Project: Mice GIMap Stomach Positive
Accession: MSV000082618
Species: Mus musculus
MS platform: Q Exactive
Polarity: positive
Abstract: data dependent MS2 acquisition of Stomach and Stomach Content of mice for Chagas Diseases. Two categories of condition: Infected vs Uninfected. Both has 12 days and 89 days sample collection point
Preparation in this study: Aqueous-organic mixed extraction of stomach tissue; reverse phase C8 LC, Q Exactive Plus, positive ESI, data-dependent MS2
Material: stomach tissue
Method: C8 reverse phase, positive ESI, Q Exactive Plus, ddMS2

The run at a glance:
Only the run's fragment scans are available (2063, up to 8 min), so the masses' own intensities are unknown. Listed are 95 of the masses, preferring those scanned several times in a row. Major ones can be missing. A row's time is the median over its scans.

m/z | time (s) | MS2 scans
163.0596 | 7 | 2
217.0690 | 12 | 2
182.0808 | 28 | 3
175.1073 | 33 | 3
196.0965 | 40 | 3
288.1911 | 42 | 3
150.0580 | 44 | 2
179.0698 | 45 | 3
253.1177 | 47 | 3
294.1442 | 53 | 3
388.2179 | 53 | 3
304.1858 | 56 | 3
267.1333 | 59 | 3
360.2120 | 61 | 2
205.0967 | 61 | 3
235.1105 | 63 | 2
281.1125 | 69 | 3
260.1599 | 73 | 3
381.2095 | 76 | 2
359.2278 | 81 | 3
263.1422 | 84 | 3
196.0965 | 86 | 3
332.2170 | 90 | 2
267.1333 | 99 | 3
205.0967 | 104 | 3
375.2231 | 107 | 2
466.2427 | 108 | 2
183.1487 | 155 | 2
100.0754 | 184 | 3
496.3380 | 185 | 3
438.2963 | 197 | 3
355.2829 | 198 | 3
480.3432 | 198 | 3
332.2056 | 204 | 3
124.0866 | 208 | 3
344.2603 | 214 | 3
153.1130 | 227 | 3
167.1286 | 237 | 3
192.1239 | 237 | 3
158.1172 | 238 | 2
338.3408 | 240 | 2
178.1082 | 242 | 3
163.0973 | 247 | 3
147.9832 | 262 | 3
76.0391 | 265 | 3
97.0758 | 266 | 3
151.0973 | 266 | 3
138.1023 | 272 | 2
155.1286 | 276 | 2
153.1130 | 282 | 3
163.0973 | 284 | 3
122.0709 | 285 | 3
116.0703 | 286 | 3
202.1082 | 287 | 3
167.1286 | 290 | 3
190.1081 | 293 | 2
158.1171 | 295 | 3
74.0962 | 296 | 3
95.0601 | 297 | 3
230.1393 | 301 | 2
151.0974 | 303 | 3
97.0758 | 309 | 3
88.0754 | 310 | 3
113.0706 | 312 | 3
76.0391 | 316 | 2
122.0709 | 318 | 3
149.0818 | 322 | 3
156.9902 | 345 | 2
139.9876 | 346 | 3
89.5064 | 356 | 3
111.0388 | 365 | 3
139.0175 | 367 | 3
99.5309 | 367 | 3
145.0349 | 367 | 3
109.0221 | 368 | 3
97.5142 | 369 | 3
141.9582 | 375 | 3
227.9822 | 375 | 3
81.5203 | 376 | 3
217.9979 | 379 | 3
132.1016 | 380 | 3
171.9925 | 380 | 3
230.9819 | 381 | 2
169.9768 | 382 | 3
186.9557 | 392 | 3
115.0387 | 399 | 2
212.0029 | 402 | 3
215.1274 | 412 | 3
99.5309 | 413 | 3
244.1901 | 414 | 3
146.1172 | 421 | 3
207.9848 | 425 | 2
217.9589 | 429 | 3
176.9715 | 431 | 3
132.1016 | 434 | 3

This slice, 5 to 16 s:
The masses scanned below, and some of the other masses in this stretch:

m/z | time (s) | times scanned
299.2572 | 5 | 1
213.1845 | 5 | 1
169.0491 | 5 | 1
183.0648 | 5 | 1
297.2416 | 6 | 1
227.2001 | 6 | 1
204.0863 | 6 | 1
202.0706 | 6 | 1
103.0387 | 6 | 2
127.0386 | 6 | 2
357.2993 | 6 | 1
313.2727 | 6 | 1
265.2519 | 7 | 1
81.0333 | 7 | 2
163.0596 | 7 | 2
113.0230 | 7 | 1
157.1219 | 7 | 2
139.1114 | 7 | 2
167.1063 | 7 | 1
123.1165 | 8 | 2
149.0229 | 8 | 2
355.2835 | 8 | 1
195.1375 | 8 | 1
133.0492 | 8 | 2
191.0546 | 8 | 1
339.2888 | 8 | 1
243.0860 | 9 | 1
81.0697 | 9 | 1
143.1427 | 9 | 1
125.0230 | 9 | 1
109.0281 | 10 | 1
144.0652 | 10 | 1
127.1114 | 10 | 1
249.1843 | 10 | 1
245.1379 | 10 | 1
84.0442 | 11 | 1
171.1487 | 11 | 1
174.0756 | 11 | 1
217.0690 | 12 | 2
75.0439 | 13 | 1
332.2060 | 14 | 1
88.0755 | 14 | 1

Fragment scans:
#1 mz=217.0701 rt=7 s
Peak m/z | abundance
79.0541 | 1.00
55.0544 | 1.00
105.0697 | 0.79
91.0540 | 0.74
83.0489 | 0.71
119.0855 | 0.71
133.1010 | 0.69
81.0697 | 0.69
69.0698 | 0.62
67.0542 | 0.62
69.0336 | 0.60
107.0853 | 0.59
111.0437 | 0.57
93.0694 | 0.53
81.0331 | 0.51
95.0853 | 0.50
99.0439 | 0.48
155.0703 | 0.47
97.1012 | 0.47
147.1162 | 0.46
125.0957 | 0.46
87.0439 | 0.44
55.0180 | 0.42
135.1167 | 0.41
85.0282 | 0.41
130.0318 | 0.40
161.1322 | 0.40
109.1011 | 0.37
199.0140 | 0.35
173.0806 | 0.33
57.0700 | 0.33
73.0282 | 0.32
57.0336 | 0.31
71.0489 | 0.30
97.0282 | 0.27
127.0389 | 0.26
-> Precursor loses CO2 to 173.0806, C5H8O4 to 85.0282, C6H10O5 to 55.0180. Ion formula probably C9H13O6+. A better scan would help confirm this.

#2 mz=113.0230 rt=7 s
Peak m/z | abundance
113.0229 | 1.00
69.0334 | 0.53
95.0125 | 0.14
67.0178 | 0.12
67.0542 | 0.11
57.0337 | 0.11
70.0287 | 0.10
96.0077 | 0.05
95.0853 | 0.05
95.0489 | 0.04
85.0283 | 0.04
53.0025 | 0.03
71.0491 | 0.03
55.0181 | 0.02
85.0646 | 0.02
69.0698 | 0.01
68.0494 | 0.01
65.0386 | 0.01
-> Precursor loses H2O to 95.0125, CO2 to 69.0334, CH2O2 to 67.0178. Assigned product ions: 95.0125 C5H3O2+, 69.0334 C4H5O+, 67.0178 C4H3O+, 57.0337 C3H5O+. Tentatively 3-Furoic acid, O=C(O)c1ccoc1 or a related isomer (C5H4O3, [M+H]+).
Chance of each structure for C5H4O3 [M+H]+:
- 3-Furoic acid, O=C(O)c1ccoc1: 22%
- 5-hydroxypyran-2-one, O=c1ccc(O)co1: 5%
- 6-hydroxypyran-2-one, O=c1cccc(O)o1: 3%
- something else: 70%

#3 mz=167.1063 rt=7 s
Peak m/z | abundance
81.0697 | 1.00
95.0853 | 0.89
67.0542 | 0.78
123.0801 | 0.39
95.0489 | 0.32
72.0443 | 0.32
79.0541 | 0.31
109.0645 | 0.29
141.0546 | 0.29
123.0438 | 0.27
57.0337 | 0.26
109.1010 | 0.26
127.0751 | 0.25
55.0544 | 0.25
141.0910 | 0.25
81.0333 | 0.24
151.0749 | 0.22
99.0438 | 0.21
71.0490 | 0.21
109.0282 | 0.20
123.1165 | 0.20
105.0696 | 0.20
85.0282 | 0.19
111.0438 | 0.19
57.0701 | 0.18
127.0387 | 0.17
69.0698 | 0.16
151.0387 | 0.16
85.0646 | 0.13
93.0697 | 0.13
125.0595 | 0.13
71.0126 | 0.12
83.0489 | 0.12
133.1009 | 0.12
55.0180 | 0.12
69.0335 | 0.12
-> Precursor loses C3H6 to 125.0595, CO2 to 123.1165, C4H8 to 111.0438, C5H8 to 99.0438. Small ions: 123.0801 C8H11O+, 95.0853 C7H11+, 95.0489 C6H7O+, 81.0697 C6H9+, 67.0542 C5H7+. No formula scored well. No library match.

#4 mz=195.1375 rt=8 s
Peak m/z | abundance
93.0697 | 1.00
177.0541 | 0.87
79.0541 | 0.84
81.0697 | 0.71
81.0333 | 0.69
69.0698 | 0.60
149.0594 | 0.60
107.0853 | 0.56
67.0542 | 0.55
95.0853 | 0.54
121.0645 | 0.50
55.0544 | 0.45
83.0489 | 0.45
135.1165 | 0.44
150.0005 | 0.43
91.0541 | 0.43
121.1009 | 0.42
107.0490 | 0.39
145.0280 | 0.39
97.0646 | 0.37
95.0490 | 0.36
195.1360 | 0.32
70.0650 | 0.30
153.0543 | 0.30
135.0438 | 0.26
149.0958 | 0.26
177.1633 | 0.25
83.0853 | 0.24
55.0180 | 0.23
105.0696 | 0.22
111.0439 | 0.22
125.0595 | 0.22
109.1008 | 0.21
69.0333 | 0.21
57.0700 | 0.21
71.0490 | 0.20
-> Precursor loses C2H6O to 149.0958, C2H4O2 to 135.1165. Small ions: 93.0697 C7H9+, 81.0697 C6H9+, 81.0333 C5H5O+, 79.0541 C6H7+, 69.0698 C5H9+. No formula scored well. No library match.

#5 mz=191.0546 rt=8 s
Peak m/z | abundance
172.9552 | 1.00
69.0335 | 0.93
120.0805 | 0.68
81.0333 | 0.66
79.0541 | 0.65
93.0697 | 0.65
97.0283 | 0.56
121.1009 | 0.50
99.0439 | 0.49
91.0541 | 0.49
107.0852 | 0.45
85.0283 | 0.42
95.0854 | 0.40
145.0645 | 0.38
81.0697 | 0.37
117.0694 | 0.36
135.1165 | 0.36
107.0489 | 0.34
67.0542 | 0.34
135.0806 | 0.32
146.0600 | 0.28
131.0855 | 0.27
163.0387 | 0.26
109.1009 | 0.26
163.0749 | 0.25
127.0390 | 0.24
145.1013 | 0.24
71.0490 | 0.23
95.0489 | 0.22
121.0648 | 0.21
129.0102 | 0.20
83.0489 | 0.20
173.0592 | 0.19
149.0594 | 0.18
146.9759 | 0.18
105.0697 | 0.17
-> Precursor loses CH2O2 + H2O to 127.0390. Small ions: 120.0805 C8H10N+, 99.0439 C5H7O2+, 97.0283 C5H5O2+, 81.0333 C5H5O+, 69.0335 C4H5O+. No formula scored well. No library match.

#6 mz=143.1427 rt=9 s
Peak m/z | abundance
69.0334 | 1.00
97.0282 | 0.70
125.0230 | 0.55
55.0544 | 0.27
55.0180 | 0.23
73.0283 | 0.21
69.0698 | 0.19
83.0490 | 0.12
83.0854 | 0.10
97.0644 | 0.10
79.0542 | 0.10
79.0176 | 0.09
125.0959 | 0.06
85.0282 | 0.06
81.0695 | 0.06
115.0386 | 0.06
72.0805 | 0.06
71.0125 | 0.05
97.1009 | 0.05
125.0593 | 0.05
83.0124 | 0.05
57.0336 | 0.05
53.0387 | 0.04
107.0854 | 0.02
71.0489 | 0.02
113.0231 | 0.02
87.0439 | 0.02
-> Assigned product ions: 83.0854 C6H11+, 81.0695 C6H9+, 69.0698 C5H9+, 55.0544 C4H7+. C9H19O+; most likely C9H18O as [M+H]+. No structure assigned.

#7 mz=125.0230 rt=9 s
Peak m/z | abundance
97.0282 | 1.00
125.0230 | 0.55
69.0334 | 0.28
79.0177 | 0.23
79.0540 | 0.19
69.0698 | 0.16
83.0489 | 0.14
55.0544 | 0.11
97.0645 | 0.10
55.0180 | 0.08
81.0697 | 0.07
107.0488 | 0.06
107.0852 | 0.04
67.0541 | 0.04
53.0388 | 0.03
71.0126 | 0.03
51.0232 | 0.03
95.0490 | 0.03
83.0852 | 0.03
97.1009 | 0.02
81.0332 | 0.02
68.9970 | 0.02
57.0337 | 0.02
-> Precursor loses CO to 97.0282, CH2O2 to 79.0177. Assigned product ions: 97.0282 C5H5O2+, 79.0177 C5H3O+, 69.0334 C4H5O+, 55.0180 C3H3O+. C6H5O3+; most likely C6H4O3 as [M+H]+. No structure assigned.
Chance of each structure for C6H4O3 [M+H]+:
- 2,5-Furandicarboxaldehyde, O=Cc1ccc(C=O)o1: 12%
- 6-oxopyran-3-carbaldehyde, O=Cc1ccc(=O)oc1: 4%
- 2-(5-oxofuran-2-ylidene)acetaldehyde, O=CC=C1C=CC(=O)O1: 4%
- 7,8-dioxabicyclo[4.2.0]octa-1,3,5-trien-2-ol, Oc1cccc2ooc12: 3%
- something else: 77%

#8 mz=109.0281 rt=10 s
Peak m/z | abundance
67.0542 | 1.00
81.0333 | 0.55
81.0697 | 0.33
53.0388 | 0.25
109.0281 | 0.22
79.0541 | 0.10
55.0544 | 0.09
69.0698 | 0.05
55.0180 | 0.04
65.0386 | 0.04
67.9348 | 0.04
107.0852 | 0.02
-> Precursor loses CO to 81.0333. Assigned product ions: 81.0333 C5H5O+, 53.0388 C4H5+. The ion is C6H5O2+.

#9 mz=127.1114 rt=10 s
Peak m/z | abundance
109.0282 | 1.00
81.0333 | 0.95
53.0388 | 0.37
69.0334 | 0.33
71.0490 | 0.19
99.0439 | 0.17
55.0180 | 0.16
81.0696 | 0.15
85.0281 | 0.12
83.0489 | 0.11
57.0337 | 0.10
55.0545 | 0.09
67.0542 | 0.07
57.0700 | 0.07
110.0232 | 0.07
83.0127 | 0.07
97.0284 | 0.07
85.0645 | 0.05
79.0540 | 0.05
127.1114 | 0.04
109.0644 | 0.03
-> Precursor loses C2H6O to 81.0696, C4H8 to 71.0490. Fragment formulas: 71.0490 C4H7O+, 69.0334 C4H5O+, 55.0180 C3H3O+, 53.0388 C4H5+. C8H15O+; most likely C8H14O as [M+H]+. No structure assigned.

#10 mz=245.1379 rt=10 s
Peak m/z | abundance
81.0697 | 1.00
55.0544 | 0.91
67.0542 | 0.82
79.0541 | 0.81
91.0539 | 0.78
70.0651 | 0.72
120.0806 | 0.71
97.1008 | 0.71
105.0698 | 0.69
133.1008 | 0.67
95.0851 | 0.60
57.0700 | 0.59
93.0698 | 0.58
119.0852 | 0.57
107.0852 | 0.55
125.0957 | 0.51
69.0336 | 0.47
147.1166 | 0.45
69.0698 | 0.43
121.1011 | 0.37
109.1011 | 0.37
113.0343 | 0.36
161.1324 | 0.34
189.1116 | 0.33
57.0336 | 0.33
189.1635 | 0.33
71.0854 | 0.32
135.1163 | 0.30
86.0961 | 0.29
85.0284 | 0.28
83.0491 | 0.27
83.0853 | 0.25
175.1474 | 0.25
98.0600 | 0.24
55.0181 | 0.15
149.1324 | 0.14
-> Precursor loses C6H10O5 to 83.0853. Small ions: 81.0697 C6H9+, 79.0541 C6H7+, 70.0651 C4H8N+, 67.0542 C5H7+, 55.0544 C4H7+. No formula scored well. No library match.

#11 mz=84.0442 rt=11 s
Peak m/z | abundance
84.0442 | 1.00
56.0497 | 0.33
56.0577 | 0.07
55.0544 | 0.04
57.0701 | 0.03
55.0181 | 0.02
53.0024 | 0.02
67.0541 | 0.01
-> Precursor loses CO to 56.0497. C4H6NO+; most likely C4H5NO as [M+H]+. No structure assigned.

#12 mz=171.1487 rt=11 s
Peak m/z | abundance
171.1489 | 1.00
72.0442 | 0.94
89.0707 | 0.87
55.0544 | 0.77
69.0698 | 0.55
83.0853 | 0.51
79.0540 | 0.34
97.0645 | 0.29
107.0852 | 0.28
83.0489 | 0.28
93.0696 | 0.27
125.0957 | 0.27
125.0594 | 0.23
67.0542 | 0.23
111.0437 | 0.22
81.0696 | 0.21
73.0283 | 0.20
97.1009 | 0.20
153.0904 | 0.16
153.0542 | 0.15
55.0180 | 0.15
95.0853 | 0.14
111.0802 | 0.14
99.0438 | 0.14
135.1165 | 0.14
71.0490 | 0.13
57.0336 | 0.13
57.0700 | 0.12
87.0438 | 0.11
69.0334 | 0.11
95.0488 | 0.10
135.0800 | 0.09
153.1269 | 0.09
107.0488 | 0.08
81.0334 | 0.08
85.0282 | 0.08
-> Fragments: 89.0707 C3H9N2O+, 72.0442 C3H6NO+. C9H19N2O+; most likely C9H18N2O as [M+H]+. No structure assigned.

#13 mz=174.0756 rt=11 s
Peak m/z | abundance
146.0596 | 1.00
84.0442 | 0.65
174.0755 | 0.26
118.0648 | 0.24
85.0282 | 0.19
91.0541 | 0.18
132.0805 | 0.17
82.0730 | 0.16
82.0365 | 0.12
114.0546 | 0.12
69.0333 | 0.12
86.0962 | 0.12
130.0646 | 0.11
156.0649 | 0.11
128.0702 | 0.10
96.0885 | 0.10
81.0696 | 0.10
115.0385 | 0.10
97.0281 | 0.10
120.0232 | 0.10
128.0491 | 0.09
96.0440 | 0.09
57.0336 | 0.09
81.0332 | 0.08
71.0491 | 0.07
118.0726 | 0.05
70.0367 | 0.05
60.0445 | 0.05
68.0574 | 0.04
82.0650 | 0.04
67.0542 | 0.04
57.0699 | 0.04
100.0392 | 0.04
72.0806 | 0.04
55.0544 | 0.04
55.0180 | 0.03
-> Precursor loses H2O to 156.0649, CH2O2 to 128.0702, C2H4O2 to 114.0546. Fragments: 114.0546 C5H8NO2+, 85.0282 C4H5O2+, 84.0442 C4H6NO+. The ion is C7H12NO4+.

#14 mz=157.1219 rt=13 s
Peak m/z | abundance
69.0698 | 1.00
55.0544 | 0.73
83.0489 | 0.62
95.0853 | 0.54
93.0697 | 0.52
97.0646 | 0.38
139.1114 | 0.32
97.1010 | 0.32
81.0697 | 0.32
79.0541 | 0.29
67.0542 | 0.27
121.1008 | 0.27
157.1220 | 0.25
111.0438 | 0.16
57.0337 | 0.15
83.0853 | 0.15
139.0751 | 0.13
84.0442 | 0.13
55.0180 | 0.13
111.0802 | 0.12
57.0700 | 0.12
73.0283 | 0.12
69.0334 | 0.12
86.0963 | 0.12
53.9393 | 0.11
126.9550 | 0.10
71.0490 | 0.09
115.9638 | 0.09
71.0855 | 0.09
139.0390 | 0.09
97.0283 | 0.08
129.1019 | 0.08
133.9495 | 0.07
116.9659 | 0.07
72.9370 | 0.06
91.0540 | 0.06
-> Precursor loses H2O to 139.1114, 2 H2O to 121.1008, C2H6O to 111.0802, C2H4O2 to 97.1010. Small ions: 97.0646 C6H9O+, 95.0853 C7H11+, 83.0489 C5H7O+, 69.0698 C5H9+, 55.0544 C4H7+. No formula scored well. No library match.

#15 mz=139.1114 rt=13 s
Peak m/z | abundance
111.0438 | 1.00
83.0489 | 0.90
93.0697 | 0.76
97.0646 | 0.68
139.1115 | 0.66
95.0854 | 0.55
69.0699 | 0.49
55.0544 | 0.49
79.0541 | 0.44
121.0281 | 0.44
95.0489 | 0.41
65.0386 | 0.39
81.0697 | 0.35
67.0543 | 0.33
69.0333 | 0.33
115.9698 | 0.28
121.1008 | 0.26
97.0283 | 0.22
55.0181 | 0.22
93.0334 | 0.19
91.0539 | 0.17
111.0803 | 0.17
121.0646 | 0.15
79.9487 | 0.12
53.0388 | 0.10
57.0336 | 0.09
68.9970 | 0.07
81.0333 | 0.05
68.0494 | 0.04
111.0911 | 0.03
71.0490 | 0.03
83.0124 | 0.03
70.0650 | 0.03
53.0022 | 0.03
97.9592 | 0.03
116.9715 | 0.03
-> Precursor loses H2O to 121.1008, C3H6 to 97.0646, C2H6O to 93.0697, C4H8 to 83.0489. Assigned ions: 97.0646 C6H9O+, 93.0697 C7H9+, 83.0489 C5H7O+. The ion is C9H15O+.
Chance of each structure for C9H14O [M+H]+:
- 2,4-Nonadienal, CCCCC=CC=CC=O: 25%
- something else: 75%

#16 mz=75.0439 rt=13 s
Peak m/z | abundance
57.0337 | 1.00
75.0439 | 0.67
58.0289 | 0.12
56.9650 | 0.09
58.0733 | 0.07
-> Precursor loses H2O to 57.0337. C3H7O2+; most likely C3H6O2 as [M+H]+. No structure assigned.
Chance of each structure:
- propionate, CCC(=O)O as [M+H]+: 21%
- Reuterin, O=CCCO as [M+H]+: 13%
- Hydroxyacetone, CC(=O)CO as [M+H]+: 11%
- Glycerol, OCC(O)CO as [M+H-H2O]+: 5%
- something else: 50%

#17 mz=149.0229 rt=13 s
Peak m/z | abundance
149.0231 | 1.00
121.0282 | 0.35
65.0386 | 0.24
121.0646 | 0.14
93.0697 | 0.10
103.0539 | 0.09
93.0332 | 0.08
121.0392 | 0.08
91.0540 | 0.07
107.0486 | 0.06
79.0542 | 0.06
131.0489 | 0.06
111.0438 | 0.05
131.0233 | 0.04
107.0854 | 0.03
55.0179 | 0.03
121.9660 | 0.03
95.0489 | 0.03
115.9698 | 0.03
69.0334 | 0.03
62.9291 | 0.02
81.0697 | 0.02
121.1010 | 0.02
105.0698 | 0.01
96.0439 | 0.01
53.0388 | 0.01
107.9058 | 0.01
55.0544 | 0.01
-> Precursor loses CO to 121.0282. Fragments: 121.0282 C7H5O2+, 93.0332 C6H5O+, 65.0386 C5H5+. The ion is C8H5O3+.

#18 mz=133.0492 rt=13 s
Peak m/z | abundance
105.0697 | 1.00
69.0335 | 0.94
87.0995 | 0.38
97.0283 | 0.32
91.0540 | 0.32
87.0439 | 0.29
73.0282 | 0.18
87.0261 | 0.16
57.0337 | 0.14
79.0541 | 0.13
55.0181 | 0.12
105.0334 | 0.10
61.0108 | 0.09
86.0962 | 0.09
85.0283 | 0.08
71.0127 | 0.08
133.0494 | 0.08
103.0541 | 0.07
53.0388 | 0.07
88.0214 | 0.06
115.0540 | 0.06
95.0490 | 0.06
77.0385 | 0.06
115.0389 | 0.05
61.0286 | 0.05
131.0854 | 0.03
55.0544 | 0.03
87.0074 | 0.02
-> Precursor loses 2 H2O to 97.0283, CH2O2 to 87.0439, C2H4O2 to 73.0282, CH2O2 + H2O to 69.0335. Peaks explained: 97.0283 C5H5O2+, 69.0335 C4H5O+. Ion formula probably C5H9O4+.
Chance of each structure for C5H8O4 [M+H]+:
- 4,5-dihydroxyoxan-2-one, O=C1CC(O)C(O)CO1: 8%
- 2,3,4-trihydroxycyclopentan-1-one, O=C1CC(O)C(O)C1O: 5%
- O=C1CC(O)C(CO)O1: 3%
- something else: 84%

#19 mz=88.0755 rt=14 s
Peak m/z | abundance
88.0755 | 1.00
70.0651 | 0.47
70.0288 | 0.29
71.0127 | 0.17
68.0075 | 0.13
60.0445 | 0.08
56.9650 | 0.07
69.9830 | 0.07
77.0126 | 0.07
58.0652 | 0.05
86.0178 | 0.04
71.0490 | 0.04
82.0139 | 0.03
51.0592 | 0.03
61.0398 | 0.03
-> Precursor loses H2O to 70.0651, C2H4 to 60.0445, CH2O to 58.0652. Ion formula probably C4H10NO+. This ion alone may not settle the call.

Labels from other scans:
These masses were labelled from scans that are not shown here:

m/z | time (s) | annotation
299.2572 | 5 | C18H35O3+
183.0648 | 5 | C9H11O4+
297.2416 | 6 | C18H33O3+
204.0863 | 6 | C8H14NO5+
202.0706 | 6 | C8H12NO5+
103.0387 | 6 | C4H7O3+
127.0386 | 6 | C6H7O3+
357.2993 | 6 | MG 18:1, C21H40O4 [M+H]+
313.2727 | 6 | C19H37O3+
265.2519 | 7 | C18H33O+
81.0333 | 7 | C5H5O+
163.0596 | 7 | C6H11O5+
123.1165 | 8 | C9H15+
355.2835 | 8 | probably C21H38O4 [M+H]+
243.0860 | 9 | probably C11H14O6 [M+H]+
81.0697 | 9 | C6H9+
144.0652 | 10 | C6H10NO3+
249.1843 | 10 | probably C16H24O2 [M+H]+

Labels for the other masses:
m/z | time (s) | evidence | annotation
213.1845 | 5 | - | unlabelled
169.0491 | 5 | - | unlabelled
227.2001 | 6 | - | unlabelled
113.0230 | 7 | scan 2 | tentatively 3-Furoic acid or an isomer, C5H4O3 [M+H]+
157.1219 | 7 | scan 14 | unlabelled
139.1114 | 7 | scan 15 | C9H15O+
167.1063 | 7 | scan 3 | unlabelled
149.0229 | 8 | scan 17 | probably C8H5O3+
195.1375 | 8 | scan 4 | unlabelled
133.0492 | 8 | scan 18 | tentatively C5H9O4+
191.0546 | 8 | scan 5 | unlabelled
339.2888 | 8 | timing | probably [M+H-H2O]+ of the molecule that gives 357.2993 (MG 18:1)
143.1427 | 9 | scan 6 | probably C9H18O [M+H]+
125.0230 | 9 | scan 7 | probably C6H4O3 [M+H]+
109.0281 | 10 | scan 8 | probably C6H5O2+
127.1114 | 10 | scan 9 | probably C8H14O [M+H]+
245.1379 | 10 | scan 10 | unlabelled
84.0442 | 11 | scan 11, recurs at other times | probably C4H5NO [M+H]+ (perhaps background, or a peak's tail)
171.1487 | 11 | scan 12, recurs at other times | probably C9H18N2O [M+H]+ (perhaps background, or a peak's tail)
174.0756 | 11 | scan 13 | probably C7H12NO4+
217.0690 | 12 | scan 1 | tentatively C9H13O6+
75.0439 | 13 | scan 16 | probably C3H6O2 [M+H]+
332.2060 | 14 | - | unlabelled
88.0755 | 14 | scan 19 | tentatively C4H10NO+

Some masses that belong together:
- At 6 s, 2 masses probably come from one molecule, MG 18:1 (C21H40O4): 357.2993 [M+H]+ and 339.2888 [M+H-H2O]+.